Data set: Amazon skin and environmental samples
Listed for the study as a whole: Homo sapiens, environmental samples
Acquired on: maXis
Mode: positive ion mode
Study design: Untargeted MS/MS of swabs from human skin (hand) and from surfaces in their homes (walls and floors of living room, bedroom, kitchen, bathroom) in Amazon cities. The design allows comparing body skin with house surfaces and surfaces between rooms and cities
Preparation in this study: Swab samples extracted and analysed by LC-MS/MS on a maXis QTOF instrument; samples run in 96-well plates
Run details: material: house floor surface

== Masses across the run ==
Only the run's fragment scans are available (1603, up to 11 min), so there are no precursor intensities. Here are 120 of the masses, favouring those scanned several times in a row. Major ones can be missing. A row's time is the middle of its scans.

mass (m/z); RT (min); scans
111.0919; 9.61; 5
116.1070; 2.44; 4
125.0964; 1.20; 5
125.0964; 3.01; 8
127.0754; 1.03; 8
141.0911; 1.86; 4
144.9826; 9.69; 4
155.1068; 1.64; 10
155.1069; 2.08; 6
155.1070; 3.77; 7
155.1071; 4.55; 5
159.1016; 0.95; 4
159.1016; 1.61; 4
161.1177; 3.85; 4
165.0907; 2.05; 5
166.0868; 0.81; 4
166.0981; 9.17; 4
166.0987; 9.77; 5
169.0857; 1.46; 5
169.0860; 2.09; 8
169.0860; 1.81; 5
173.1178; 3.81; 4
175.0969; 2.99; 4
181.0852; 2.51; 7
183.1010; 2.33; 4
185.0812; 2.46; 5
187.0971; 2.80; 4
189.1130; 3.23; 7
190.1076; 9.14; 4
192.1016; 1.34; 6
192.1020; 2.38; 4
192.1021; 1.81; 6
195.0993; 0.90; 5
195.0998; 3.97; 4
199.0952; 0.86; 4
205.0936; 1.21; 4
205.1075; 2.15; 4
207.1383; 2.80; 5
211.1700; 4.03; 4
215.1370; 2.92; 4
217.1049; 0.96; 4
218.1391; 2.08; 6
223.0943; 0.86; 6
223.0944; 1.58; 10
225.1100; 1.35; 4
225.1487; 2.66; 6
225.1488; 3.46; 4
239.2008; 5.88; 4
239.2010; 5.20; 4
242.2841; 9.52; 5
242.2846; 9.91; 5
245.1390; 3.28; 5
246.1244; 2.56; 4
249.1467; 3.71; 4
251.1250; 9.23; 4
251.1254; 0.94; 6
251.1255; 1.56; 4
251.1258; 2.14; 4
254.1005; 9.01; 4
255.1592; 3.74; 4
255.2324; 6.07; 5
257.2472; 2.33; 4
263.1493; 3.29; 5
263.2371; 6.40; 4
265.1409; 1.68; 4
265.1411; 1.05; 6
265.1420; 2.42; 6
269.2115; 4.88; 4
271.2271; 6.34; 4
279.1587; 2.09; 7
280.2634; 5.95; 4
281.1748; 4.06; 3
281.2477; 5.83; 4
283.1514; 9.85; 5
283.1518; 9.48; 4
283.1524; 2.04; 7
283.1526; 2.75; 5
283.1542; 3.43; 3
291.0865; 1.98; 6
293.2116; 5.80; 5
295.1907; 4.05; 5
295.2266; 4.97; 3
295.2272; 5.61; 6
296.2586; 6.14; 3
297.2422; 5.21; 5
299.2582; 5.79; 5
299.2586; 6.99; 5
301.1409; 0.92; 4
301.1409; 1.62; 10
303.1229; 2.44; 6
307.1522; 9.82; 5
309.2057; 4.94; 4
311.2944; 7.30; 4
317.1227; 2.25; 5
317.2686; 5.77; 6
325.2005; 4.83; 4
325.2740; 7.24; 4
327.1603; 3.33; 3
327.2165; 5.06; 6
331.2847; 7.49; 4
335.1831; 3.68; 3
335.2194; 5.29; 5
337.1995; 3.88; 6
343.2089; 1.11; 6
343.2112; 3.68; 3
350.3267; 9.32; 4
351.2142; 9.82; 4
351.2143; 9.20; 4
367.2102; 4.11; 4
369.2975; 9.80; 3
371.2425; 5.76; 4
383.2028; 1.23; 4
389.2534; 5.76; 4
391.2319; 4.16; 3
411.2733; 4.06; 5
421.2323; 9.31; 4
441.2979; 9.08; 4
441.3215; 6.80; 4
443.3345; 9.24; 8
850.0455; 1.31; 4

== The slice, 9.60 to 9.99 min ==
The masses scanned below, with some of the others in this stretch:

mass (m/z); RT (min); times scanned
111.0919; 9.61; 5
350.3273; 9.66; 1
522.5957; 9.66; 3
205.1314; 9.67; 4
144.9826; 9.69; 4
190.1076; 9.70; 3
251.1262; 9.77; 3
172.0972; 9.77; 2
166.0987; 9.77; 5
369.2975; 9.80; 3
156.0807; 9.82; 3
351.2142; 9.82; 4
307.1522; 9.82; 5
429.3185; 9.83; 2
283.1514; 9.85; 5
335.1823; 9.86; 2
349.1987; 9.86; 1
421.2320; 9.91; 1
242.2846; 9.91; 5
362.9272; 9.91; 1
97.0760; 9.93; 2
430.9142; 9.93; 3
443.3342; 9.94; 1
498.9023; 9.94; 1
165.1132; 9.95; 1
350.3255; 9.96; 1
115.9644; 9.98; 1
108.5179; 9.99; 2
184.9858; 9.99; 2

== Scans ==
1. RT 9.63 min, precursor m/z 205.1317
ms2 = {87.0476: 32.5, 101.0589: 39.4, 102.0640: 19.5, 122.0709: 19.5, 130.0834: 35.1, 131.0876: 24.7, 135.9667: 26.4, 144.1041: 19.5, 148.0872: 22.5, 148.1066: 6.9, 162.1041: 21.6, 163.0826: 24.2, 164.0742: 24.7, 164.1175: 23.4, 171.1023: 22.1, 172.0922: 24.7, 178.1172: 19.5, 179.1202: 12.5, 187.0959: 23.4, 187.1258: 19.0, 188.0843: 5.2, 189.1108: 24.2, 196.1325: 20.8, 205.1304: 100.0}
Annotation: Ion formula probably C10H18N2NaO+. The call may need more than this one scan.

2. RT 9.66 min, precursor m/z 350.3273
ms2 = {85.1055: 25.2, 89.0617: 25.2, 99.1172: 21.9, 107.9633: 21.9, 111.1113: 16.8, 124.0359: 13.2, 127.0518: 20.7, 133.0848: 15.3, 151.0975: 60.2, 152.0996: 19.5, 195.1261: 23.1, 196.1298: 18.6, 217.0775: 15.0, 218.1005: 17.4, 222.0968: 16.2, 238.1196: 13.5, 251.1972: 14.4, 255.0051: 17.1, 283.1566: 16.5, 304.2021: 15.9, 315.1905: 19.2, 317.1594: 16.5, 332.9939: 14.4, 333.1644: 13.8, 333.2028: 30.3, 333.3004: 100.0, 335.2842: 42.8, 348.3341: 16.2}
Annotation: Ion formula probably C19H44NO4+.

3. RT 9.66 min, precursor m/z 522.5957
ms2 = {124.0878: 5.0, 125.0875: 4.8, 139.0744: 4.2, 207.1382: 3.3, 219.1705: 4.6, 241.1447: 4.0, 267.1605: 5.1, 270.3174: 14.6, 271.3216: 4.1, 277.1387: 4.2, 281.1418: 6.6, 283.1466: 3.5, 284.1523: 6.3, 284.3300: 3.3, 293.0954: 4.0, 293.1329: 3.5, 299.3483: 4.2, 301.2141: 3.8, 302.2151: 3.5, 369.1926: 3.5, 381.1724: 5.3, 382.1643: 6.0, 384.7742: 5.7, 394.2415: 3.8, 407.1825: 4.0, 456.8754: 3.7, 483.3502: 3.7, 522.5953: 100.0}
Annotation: Ion formula probably C36H76N+. A better scan would help confirm this.

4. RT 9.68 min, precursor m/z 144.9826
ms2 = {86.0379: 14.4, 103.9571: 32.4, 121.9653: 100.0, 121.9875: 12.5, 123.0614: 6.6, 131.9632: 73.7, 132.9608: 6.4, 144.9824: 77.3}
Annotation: Likely inorganic or metal-containing ion.

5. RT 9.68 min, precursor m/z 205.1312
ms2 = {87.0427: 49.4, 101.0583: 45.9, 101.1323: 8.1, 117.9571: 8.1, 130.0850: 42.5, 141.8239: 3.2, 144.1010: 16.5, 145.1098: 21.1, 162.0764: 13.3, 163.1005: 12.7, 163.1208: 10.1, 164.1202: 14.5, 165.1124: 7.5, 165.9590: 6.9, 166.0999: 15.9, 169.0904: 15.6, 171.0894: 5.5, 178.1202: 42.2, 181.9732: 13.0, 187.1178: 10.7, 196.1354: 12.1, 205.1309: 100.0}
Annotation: Precursor loses HCN to 178.1202, C2H2O to 163.1208, C2H4O2 to 145.1098. By mass alone: 101.1323 C7H17+.

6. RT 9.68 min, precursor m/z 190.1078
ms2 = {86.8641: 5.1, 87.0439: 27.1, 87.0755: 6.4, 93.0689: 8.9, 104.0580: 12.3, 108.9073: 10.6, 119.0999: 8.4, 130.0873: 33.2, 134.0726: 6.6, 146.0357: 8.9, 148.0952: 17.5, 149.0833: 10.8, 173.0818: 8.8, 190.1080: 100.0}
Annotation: Ion formula C8H16NO4+; adduct and structure open.

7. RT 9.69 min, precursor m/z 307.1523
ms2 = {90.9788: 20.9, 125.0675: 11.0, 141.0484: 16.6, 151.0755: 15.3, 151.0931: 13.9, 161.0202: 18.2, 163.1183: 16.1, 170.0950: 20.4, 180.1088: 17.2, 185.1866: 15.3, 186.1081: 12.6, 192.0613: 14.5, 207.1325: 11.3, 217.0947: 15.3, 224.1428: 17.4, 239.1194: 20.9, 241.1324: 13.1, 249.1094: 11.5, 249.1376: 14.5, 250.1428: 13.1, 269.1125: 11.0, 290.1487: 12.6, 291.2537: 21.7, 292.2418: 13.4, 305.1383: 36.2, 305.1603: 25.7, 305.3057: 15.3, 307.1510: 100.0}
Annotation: Ion formula probably C15H24NaO5+. A better scan would help confirm this.

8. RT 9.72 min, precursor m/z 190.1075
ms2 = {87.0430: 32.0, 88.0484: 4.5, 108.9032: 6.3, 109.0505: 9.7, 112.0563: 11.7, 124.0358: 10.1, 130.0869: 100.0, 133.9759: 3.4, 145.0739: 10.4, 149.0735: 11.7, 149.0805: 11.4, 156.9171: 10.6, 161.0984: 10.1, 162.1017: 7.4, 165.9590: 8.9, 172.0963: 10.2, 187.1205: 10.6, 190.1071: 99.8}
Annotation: Ion formula C8H16NO4+; adduct and structure open.
Peak formulas, by exact mass:
  m/z 87.0430 C4H7O2+
  m/z 109.0505 C3H9O4+ loss of C5H7N
  m/z 130.0869 C6H12NO2+ loss of C2H4O2
  m/z 149.0805 C6H13O4+ loss of C2H3N
  m/z 172.0963 C8H14NO3+ loss of H2O
  m/z 190.1071 C8H16NO4+ (precursor)

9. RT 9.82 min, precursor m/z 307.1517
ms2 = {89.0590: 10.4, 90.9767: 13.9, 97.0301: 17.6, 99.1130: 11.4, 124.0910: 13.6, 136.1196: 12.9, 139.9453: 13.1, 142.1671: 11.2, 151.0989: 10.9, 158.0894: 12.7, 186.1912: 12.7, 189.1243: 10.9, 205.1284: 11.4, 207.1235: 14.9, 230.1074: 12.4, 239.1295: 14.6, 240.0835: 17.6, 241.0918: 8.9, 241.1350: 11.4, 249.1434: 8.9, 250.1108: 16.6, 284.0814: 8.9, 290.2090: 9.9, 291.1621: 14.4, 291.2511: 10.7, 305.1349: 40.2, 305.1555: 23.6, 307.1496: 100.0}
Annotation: Ion formula probably C15H24NaO5+. A better scan would help confirm this.

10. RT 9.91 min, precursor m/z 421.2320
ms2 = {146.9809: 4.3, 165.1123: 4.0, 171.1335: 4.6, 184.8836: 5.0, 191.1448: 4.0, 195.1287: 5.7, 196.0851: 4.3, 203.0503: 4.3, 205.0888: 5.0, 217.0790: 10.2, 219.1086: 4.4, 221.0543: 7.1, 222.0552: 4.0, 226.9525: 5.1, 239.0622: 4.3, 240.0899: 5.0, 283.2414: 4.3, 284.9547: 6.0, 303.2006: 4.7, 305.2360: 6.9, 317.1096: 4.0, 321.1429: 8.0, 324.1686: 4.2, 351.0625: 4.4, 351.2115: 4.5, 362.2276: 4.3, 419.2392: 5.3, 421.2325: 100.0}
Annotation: Ion formula probably C18H39NaO7P+.

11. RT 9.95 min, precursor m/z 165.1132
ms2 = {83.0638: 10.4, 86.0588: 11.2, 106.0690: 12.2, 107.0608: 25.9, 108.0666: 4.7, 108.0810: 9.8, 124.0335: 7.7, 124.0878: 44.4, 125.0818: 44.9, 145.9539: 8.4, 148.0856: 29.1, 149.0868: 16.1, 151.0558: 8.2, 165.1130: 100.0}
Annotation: Ion formula C8H13N4+; adduct and structure open. A better scan would help confirm this.
Peak formulas, by exact mass:
  m/z 107.0608 C6H7N2+ loss of C2H6N2
  m/z 108.0810 C7H10N+ loss of CH3N3
  m/z 124.0878 C6H10N3+ loss of C2H3N
  m/z 125.0818 C5H9N4+ loss of C3H4
  m/z 165.1130 C8H13N4+ (precursor)

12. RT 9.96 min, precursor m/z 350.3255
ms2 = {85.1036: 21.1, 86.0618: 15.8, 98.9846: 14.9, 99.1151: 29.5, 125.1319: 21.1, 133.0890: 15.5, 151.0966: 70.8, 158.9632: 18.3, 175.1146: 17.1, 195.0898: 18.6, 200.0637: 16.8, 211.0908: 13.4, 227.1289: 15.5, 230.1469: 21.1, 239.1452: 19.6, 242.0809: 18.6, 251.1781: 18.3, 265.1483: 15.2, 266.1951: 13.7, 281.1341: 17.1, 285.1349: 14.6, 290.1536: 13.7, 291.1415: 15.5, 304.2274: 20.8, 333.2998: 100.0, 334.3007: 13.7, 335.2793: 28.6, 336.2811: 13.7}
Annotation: Precursor loses NH3 to 333.2998. By mass alone: 125.1319 C9H17+.

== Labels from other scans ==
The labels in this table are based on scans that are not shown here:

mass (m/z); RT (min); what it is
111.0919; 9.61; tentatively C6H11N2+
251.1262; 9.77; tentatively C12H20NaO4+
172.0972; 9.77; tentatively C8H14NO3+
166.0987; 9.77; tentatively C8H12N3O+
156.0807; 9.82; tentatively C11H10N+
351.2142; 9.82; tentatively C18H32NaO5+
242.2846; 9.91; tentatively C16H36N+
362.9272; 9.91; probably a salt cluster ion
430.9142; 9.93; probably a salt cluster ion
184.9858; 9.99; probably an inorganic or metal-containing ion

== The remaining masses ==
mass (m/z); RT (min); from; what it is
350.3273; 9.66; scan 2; tentatively C19H44NO4+
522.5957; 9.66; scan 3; tentatively C36H76N+
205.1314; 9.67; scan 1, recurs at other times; tentatively C10H18N2NaO+ (perhaps background, or a peak's tail)
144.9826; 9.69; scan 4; probably an inorganic or metal-containing ion
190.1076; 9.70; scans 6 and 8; probably C8H16NO4+
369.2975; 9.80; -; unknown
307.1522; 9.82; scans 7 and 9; tentatively C15H24NaO5+
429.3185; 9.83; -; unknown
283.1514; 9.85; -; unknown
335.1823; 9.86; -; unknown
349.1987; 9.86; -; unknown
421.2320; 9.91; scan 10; tentatively C18H39NaO7P+
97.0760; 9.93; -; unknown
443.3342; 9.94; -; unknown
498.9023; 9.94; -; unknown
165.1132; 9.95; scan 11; probably C8H13N4+
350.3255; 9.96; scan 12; unknown
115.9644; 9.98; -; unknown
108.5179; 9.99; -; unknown